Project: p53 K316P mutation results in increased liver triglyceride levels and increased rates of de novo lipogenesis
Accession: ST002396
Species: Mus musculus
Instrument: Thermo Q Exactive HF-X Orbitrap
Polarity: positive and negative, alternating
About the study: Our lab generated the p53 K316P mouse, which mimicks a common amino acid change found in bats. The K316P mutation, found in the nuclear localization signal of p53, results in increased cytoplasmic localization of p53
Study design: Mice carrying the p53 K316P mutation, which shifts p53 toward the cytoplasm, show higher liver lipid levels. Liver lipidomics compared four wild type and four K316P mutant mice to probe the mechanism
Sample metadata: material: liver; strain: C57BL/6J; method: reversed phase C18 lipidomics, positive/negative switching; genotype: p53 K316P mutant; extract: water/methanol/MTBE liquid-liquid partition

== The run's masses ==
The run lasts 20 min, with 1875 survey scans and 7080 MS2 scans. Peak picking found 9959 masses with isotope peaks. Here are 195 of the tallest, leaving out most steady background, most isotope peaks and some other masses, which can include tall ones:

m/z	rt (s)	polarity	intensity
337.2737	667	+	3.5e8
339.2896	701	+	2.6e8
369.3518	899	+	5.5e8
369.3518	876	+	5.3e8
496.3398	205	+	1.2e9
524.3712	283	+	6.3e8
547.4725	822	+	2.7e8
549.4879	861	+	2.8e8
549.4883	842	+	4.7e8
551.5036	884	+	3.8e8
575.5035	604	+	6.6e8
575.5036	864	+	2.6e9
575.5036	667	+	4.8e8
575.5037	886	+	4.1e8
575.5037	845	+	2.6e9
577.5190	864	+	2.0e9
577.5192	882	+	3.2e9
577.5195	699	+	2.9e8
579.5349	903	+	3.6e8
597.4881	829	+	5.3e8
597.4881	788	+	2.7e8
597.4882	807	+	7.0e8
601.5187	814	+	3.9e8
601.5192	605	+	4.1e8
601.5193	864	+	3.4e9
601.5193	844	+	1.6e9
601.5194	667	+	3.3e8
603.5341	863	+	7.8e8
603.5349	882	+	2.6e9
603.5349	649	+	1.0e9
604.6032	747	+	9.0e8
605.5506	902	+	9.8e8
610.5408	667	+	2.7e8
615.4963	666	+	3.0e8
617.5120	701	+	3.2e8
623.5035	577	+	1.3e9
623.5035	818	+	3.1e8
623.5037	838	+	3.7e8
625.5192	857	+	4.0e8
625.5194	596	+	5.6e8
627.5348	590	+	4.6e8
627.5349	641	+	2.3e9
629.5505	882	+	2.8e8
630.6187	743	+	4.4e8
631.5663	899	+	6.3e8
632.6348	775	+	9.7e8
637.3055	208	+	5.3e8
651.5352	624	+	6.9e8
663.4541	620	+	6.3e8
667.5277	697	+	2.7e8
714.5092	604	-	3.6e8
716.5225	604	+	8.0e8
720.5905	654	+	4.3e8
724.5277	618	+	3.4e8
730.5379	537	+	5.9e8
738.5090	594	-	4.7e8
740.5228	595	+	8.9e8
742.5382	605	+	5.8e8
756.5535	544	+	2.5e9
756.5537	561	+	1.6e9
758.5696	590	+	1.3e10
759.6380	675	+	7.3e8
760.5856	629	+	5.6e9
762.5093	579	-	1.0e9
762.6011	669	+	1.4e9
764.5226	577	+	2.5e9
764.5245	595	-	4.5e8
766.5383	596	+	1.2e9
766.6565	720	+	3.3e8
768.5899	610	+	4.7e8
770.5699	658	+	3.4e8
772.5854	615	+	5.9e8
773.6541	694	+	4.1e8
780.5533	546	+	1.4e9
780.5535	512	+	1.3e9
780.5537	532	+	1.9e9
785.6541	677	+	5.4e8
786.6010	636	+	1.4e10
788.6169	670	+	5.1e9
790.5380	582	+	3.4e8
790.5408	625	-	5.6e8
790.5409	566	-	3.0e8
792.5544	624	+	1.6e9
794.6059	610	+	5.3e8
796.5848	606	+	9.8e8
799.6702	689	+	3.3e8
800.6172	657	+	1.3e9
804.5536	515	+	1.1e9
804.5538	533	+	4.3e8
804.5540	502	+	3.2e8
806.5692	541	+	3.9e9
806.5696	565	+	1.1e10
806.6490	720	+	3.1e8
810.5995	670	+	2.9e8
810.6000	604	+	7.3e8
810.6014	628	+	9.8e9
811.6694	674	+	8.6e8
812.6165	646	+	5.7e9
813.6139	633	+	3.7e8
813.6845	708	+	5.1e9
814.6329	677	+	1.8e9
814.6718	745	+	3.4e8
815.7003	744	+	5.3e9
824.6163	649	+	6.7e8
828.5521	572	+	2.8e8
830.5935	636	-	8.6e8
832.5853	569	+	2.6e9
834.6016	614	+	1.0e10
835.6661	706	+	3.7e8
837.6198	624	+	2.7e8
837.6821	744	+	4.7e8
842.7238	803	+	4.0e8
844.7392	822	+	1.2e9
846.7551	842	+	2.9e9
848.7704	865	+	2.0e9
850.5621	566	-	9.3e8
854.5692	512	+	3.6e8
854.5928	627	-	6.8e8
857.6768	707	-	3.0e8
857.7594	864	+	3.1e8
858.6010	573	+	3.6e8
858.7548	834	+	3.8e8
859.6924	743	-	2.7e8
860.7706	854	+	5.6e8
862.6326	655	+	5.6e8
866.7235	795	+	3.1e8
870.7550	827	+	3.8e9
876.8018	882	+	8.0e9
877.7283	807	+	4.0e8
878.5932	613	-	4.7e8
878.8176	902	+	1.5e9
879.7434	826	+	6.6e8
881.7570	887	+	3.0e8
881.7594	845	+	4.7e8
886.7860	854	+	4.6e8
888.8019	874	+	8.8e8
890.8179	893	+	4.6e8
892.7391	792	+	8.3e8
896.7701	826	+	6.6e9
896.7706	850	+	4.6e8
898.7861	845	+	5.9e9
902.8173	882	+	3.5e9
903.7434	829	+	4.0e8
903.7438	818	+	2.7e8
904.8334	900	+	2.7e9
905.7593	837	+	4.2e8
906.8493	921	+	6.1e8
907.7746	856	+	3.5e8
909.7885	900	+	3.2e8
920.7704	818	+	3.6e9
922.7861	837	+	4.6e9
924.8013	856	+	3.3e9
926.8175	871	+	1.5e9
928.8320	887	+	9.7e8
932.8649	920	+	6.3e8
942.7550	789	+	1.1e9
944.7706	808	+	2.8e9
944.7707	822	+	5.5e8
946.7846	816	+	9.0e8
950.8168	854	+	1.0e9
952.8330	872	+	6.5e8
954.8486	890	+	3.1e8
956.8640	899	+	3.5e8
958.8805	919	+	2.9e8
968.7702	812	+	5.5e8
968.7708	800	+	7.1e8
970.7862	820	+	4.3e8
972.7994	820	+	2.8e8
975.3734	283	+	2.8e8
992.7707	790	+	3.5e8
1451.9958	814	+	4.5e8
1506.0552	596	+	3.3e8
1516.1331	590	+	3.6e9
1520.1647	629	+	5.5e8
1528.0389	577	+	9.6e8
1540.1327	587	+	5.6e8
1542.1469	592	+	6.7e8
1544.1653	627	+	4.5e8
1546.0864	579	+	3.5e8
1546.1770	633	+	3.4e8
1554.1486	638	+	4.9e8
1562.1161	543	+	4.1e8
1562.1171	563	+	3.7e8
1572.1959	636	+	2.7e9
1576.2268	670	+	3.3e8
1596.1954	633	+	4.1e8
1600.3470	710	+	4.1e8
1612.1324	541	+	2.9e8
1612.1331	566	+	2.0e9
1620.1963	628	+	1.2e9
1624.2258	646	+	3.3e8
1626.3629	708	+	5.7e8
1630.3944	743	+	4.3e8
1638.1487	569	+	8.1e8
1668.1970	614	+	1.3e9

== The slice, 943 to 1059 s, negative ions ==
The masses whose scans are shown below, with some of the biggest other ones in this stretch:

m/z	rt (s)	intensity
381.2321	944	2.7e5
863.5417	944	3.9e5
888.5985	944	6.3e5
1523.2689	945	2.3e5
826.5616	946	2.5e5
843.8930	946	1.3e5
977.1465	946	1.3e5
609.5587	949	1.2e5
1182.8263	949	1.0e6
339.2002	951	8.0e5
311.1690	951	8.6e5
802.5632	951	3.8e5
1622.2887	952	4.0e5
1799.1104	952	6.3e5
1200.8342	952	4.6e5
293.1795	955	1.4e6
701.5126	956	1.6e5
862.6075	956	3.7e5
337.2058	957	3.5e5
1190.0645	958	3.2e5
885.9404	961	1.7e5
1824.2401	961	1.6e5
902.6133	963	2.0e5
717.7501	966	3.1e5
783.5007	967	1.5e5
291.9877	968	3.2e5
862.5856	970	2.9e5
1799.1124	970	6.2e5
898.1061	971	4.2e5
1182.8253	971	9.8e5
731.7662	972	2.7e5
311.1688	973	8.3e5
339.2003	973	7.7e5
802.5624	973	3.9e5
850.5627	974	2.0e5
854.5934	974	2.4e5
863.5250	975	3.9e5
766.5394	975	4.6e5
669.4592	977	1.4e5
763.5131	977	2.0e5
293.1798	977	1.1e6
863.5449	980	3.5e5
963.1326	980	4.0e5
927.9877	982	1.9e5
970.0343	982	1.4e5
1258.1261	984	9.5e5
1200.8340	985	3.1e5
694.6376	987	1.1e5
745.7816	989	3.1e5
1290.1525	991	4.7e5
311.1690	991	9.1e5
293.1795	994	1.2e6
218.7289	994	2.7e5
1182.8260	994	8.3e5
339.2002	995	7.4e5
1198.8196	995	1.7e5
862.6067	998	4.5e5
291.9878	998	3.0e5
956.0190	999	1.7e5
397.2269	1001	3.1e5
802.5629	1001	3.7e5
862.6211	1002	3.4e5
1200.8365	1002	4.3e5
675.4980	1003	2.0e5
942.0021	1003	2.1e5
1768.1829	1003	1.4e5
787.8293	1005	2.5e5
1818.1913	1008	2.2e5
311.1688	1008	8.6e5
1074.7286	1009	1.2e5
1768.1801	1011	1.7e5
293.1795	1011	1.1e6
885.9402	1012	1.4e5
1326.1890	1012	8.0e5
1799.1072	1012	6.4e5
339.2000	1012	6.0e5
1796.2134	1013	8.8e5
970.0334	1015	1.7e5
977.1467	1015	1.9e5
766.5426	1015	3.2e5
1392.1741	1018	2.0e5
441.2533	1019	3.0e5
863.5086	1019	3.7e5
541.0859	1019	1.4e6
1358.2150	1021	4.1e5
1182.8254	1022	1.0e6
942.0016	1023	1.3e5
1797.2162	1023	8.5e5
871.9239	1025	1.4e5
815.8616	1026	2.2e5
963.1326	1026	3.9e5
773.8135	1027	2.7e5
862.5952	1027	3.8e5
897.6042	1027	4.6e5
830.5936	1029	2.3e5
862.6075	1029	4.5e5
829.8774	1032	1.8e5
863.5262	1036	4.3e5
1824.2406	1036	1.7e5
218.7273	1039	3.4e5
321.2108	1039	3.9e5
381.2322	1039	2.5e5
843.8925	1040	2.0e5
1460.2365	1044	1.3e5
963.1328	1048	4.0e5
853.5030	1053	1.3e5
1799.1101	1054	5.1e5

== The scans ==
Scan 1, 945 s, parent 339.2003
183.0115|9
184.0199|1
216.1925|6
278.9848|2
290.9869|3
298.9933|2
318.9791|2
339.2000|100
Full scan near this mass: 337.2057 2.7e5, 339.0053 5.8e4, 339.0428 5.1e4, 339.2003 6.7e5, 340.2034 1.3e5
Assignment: C19H31O3S-; most likely C19H32O3S as [M-H]-. No structure assigned.

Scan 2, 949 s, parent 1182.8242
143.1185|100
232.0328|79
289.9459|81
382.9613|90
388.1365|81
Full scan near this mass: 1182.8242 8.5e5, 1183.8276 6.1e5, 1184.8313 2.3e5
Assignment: Tentative composition C62H108N11O11-. Another ion of the same compound would help confirm this. Estimated probability 0.68.

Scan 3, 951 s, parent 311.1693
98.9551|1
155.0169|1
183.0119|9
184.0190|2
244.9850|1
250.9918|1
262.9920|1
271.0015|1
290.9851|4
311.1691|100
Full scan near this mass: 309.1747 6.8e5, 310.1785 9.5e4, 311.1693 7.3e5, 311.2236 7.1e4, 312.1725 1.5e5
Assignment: C17H27O3S-; most likely C17H28O3S as [M-H]-. No structure assigned. Estimated probability 0.95. Class: Benzene and substituted derivatives.
Peaks:
311.1691 precursor
183.0119 C8H7O3S-
155.0169 C7H7O2S-
Structure candidates for C17H28O3S [M-H]-, most likely first:
C11-LAS, CCCCCCC(CCCC)c1ccc(S(=O)(=O)O)cc1 (0.07)
4-undecan-2-ylbenzenesulfonic acid, CCCCCCCCCC(C)c1ccc(S(=O)(=O)O)cc1 (0.06)
4-undecan-3-ylbenzenesulfonic acid, CCCCCCCCC(CC)c1ccc(S(=O)(=O)O)cc1 (0.06)
other (0.81)

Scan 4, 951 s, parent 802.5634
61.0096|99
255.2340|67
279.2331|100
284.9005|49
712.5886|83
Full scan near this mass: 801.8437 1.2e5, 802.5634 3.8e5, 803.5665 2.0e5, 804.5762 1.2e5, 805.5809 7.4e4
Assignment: A weak lead: PC 34:2, C42H80NO8P, [M+HCOO]-. Estimated probability 0.66.
Peaks:
279.2331 C18H31O2-
255.2340 C16H31O2-

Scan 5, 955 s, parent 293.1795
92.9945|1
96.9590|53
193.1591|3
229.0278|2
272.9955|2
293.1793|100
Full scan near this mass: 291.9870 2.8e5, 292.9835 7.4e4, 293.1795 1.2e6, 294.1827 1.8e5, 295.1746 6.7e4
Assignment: C14H29O4S-; most likely C14H30O4S as [M-H]-. No structure assigned.

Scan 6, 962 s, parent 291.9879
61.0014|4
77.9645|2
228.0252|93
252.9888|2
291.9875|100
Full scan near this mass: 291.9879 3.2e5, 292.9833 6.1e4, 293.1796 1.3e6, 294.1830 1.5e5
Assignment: Tentative composition C8H4F6NO2S-. Estimated probability 0.57. Class: Benzene and substituted derivatives.
Peaks:
291.9875 precursor
228.0252 C8H4F6N-

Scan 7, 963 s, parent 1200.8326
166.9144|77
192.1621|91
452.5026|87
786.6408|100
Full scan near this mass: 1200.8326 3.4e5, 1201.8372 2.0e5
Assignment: [M-H]- of C62H111N11O12; a weak lead is CC=CCC(C)C(O)C1C(=O)NC(CC)C(=O)N(C)CC(=O)N(C)C(C(C)CC)C(=O)NC(C(C)C)C(=O)N(C)C(CC(C)C)C(=O)NC(C)C(=O)NC(C)C(=O)N(C)C(CC(C)C)C(=O)N(C)C(CC(C)C)C(=O)N(C)C(C(C)C)C(=O)N1C or something close to it. Estimated probability 0.51.
Peaks:
192.1621 C9H22NO3-

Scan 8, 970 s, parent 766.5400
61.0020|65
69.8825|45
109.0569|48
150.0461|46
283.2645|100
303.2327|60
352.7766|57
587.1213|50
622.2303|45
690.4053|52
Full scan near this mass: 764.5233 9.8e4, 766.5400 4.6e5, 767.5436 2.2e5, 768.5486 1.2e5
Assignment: Likely the lipid PE 38:4 (C43H78NO8P, [M-H]-). Much of the strong signal is not assigned to this ion.

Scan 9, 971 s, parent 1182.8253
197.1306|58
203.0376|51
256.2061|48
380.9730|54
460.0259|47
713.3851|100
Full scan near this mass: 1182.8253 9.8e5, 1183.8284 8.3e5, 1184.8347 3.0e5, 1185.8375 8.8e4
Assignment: Tentative composition C62H108N11O11-. Another ion of the same compound would help confirm this. Estimated probability 0.69.
Peaks:
713.3851 C31H53N8O11-
197.1306 C10H17N2O2-

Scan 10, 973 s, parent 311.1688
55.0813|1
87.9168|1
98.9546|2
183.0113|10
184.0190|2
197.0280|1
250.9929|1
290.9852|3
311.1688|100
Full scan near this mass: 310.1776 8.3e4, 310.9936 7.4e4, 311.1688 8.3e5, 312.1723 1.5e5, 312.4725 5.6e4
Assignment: Composition C17H27O3S-; not identified further.

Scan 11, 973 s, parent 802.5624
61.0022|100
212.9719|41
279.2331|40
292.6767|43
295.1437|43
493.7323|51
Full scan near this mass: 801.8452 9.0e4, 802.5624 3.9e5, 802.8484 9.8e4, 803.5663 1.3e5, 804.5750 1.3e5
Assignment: Tentative composition C43H81NO10P-. Much of the strong signal is not assigned to this ion.

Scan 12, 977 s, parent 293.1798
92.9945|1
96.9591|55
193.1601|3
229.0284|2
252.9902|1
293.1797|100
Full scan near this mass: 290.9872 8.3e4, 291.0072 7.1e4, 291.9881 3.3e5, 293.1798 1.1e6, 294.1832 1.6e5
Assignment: C14H29O4S-; most likely C14H30O4S as [M-H]-. No structure assigned.

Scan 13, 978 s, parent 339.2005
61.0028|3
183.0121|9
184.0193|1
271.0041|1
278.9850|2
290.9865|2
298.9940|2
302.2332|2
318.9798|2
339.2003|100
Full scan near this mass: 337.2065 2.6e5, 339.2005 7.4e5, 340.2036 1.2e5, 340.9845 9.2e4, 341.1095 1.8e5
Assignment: C19H31O3S-; most likely C19H32O3S as [M-H]-. No structure assigned.

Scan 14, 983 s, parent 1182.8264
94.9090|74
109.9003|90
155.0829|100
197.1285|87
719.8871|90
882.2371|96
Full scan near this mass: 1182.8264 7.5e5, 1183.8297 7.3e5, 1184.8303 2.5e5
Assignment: Tentative composition C62H108N11O11-. Another ion of the same compound would help confirm this. Much of the strong signal is not assigned to this ion.

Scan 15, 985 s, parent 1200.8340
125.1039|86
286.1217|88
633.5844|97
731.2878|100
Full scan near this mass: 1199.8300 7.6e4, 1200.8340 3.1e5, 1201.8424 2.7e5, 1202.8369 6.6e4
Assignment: Tentative composition C62H110N11O12-. Much of the strong signal is not assigned to this ion.

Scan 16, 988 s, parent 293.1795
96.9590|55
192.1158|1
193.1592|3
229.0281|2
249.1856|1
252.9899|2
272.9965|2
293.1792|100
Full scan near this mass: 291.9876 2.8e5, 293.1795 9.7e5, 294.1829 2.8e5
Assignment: C14H29O4S-; most likely C14H30O4S as [M-H]-. No structure assigned.

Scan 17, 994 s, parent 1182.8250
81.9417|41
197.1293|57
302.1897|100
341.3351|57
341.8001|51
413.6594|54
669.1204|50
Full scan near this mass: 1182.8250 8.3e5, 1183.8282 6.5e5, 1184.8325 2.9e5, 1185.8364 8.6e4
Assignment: Tentative composition C62H108N11O11-. Another ion of the same compound would help confirm this. Much of the strong signal is not assigned to this ion.

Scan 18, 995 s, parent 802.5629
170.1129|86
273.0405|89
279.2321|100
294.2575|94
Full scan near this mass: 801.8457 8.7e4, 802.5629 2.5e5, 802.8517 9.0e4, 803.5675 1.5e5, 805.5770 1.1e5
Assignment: Tentative composition C43H81NO10P-.

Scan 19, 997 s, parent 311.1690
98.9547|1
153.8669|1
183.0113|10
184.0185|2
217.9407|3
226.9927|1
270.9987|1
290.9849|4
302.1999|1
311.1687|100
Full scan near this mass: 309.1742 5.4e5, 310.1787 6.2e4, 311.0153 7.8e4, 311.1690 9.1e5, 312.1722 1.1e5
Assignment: C17H27O3S-; most likely C17H28O3S as [M-H]-. No structure assigned.

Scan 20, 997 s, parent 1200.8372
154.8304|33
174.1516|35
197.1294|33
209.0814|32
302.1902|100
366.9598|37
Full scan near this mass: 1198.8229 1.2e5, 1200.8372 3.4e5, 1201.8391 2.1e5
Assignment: [M-H]- of C62H111N11O12; a weak lead is CC=CCC(C)C(O)C1C(=O)NC(CC)C(=O)N(C)CC(=O)N(C)C(C(C)CC)C(=O)NC(C(C)C)C(=O)N(C)C(CC(C)C)C(=O)NC(C)C(=O)NC(C)C(=O)N(C)C(CC(C)C)C(=O)N(C)C(CC(C)C)C(=O)N(C)C(C(C)C)C(=O)N1C or something close to it. Estimated probability 0.52.
Peaks:
302.1902 C19H26O3-•
209.0814 C9H11N3O3-•
197.1294 C10H17N2O2-
174.1516 C9H20NO2-

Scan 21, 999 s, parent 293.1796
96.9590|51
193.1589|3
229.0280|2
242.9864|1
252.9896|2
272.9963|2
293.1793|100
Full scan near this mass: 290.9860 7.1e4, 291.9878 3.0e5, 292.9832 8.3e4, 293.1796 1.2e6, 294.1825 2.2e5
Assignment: C14H29O4S-; most likely C14H30O4S as [M-H]-. No structure assigned.

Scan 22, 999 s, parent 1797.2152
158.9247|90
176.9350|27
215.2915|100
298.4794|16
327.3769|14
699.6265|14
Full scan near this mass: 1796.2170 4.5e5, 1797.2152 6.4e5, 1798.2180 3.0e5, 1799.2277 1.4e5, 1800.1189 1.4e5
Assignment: Tentative composition C94H177N2O25P2-. What was isolated is the M+1 isotope of that ion.

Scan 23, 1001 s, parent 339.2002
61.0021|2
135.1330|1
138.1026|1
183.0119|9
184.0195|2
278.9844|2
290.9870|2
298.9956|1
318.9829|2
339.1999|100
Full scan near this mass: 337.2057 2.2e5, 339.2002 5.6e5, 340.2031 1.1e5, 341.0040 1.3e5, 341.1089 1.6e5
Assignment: C19H31O3S-; most likely C19H32O3S as [M-H]-. No structure assigned.

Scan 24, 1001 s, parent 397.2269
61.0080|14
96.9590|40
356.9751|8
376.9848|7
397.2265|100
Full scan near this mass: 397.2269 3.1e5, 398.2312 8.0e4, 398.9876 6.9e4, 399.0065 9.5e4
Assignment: Tentative composition C18H37O7S-. Another ion of the same compound would help confirm this.

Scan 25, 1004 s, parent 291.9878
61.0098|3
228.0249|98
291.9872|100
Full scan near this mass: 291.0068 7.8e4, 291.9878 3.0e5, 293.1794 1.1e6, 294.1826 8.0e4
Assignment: Tentative composition C8H4F6NO2S-. This scan alone may not settle the call.

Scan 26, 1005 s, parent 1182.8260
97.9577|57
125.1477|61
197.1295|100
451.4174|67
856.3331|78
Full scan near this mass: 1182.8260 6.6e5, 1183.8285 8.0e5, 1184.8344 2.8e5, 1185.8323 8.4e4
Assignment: Tentative composition C62H108N11O11-. Another ion of the same compound would help confirm this. Much of the strong signal is not assigned to this ion.

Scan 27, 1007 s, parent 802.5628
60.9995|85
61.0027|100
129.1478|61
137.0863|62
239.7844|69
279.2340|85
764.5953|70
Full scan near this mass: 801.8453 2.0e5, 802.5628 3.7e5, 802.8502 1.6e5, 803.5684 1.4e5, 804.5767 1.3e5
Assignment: Tentative composition C43H81NO10P-. Much of the strong signal is not assigned to this ion.

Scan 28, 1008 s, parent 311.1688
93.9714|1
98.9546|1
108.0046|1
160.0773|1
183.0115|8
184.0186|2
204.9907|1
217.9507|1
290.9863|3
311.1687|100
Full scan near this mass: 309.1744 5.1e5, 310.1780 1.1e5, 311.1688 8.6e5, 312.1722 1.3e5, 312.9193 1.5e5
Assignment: C17H27O3S-; most likely C17H28O3S as [M-H]-. No structure assigned.

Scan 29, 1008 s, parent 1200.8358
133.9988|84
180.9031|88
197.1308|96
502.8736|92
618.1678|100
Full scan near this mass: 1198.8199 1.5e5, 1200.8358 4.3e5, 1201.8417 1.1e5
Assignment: Composition C62H110N11O12-; not identified further. Much of the strong signal is not assigned to this ion.

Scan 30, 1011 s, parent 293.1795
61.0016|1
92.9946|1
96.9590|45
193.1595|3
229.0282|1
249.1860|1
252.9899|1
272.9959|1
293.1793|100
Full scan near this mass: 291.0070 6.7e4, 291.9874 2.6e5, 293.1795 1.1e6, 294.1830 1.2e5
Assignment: C14H29O4S-; most likely C14H30O4S as [M-H]-. No structure assigned.

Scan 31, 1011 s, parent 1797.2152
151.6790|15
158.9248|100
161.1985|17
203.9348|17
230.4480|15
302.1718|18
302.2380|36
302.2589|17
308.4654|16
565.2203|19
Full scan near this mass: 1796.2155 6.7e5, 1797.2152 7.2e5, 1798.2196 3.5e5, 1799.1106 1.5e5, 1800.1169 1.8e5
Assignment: Tentative composition C94H177N2O25P2-. What was isolated is the M+1 isotope of that ion.

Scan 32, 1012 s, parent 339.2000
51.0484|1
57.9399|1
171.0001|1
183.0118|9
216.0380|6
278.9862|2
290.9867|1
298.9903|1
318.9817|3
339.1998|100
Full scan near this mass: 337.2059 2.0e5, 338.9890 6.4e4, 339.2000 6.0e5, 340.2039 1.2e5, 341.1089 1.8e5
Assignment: C19H31O3S-; most likely C19H32O3S as [M-H]-. No structure assigned.

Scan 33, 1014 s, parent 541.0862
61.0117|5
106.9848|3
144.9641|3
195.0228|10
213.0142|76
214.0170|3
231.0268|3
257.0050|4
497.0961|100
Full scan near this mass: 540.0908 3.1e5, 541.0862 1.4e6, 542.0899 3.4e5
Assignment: Tentative formulas, best first: C30H16F3N2O3S-, score 0.22. Losses from the precursor: CO2 to 497.0961.

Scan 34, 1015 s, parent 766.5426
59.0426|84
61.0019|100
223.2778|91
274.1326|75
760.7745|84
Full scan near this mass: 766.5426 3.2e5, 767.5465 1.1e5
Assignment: Tentative composition C43H77NO8P-. This scan alone may not settle the call. Much of the strong signal is not assigned to this ion.

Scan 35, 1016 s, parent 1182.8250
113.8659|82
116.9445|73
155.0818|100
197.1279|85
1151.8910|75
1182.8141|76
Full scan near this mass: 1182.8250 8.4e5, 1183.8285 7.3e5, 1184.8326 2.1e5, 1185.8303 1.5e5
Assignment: Tentative composition C62H108N11O11-. Another ion of the same compound would help confirm this.

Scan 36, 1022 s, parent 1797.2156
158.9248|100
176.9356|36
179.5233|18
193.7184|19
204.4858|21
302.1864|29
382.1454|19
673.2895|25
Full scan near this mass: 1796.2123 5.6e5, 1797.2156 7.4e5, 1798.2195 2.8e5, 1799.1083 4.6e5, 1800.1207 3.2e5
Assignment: Tentative composition C94H177N2O25P2-. What was isolated is the M+1 isotope of that ion.

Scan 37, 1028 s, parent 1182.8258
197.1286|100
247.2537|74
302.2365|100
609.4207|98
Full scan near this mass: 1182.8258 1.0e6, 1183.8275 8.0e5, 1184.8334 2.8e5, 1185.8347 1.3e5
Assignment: Tentative composition C62H108N11O11-. Another ion of the same compound would help confirm this. Estimated probability 0.76.
Peaks:
302.2365 C17H28N5-
197.1286 C8H15N5O-•

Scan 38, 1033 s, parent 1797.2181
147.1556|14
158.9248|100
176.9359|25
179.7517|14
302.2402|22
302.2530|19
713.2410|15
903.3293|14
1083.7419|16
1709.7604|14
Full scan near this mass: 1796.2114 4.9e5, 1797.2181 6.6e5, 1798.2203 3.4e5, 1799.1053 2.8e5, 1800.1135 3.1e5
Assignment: Tentative composition C94H177N2O25P2-. What was isolated is the M+1 isotope of that ion.

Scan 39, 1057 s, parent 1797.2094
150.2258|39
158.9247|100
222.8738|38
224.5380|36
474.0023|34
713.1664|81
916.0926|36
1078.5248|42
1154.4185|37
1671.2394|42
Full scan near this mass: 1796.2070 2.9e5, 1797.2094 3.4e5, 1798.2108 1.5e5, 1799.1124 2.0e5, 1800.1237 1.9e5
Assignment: Tentative composition C94H177N2O25P2-. What was isolated is the M+1 isotope of that ion.

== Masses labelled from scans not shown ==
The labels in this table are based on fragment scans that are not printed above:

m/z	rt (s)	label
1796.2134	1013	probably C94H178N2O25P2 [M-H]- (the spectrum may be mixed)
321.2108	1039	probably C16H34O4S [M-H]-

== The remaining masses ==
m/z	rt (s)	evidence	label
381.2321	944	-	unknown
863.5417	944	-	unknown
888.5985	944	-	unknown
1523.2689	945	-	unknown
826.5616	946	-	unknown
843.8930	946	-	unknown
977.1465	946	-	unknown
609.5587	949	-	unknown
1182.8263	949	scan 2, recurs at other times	tentatively C62H108N11O11- (perhaps background, or a peak's tail)
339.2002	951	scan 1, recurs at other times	probably C19H32O3S [M-H]- (perhaps background, or a peak's tail)
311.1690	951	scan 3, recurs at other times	probably C17H28O3S [M-H]- (perhaps background, or a peak's tail)
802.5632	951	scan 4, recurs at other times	tentatively PC 34:2, C42H80NO8P [M+HCOO]- (perhaps background, or a peak's tail)
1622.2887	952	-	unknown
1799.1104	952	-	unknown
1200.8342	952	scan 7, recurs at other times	tentatively CC=CCC(C)C(O)C1C(=O)NC(CC)C(=O)N(C)CC(=O)N(C)C(C(C)CC)C(=O)NC(C(C)C)C(=O)N(C)C(CC(C)C)C(=O)NC(C)C(=O)NC(C)C(=O)N(C)C(CC(C)C)C(=O)N(C)C(CC(C)C)C(=O)N(C)C(C(C)C)C(=O)N1C or an isomer, C62H111N11O12 [M-H]- (perhaps background, or a peak's tail)
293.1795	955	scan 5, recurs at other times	probably C14H30O4S [M-H]- (perhaps background, or a peak's tail)
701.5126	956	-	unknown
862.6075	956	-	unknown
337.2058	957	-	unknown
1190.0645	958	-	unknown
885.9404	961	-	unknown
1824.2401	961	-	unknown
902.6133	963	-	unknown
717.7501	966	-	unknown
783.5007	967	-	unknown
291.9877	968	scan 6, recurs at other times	tentatively C8H4F6NO2S- (perhaps background, or a peak's tail)
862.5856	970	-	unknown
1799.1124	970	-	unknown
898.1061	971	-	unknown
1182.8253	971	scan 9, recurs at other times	tentatively C62H108N11O11- (perhaps background, or a peak's tail)
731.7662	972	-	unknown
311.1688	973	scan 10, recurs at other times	probably C17H27O3S- (perhaps background, or a peak's tail)
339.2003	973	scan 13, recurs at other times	probably C19H32O3S [M-H]- (perhaps background, or a peak's tail)
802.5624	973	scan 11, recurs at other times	tentatively C43H81NO10P- (the spectrum may be mixed) (perhaps background, or a peak's tail)
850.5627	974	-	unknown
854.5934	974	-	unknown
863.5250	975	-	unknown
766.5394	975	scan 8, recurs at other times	likely PE 38:4, C43H78NO8P [M-H]- (the spectrum may be mixed) (perhaps background, or a peak's tail)
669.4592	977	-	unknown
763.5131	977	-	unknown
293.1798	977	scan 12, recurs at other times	probably C14H30O4S [M-H]- (perhaps background, or a peak's tail)
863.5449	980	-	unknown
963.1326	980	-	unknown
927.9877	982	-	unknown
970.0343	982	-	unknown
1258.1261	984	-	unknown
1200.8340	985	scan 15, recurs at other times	tentatively C62H110N11O12- (the spectrum may be mixed) (perhaps background, or a peak's tail)
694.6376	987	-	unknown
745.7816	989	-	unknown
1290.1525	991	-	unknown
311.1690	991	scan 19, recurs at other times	probably C17H28O3S [M-H]- (perhaps background, or a peak's tail)
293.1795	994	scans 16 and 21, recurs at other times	probably C14H30O4S [M-H]- (perhaps background, or a peak's tail)
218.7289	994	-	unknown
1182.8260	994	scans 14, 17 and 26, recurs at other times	tentatively C62H108N11O11- (the spectrum may be mixed) (perhaps background, or a peak's tail)
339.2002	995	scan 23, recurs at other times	probably C19H32O3S [M-H]- (perhaps background, or a peak's tail)
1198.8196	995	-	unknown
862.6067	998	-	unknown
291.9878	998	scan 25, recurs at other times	tentatively C8H4F6NO2S- (perhaps background, or a peak's tail)
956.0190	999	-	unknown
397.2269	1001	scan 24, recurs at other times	tentatively C18H37O7S- (perhaps background, or a peak's tail)
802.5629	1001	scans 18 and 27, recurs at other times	tentatively C43H81NO10P- (perhaps background, or a peak's tail)
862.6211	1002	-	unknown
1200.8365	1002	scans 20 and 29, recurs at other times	tentatively CC=CCC(C)C(O)C1C(=O)NC(CC)C(=O)N(C)CC(=O)N(C)C(C(C)CC)C(=O)NC(C(C)C)C(=O)N(C)C(CC(C)C)C(=O)NC(C)C(=O)NC(C)C(=O)N(C)C(CC(C)C)C(=O)N(C)C(CC(C)C)C(=O)N(C)C(C(C)C)C(=O)N1C or an isomer, C62H111N11O12 [M-H]- (perhaps background, or a peak's tail)
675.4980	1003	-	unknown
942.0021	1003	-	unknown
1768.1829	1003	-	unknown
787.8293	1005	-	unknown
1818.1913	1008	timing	probably [M+Na-2H]- of the molecule that gives 1796.2134 (C94H178N2O25P2)
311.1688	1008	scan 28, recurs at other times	probably C17H28O3S [M-H]- (perhaps background, or a peak's tail)
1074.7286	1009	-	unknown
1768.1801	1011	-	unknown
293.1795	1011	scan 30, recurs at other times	probably C14H30O4S [M-H]- (perhaps background, or a peak's tail)
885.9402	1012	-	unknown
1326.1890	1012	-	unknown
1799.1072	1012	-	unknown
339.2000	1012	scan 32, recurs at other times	probably C19H32O3S [M-H]- (perhaps background, or a peak's tail)
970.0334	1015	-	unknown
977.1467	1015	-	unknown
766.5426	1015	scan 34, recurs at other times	tentatively C43H77NO8P- (the spectrum may be mixed) (perhaps background, or a peak's tail)
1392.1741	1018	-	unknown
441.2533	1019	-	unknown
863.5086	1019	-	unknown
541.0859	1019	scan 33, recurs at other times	unknown (perhaps background, or a peak's tail)
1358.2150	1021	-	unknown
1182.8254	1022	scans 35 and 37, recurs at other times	tentatively C62H108N11O11- (perhaps background, or a peak's tail)
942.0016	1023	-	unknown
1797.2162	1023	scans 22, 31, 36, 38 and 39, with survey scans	probably an isotope peak of 1796.2134
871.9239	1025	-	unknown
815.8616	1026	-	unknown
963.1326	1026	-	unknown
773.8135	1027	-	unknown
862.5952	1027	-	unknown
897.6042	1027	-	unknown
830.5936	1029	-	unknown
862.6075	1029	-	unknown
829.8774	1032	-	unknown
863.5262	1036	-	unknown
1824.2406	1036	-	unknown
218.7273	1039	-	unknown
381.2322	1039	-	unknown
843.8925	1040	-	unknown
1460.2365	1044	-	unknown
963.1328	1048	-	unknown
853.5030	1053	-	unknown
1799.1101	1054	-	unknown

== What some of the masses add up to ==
- At 1013 s, 2 masses probably come from one molecule, C94H178N2O25P2: 1796.2134 [M-H]- and 1818.1913 [M+Na-2H]-.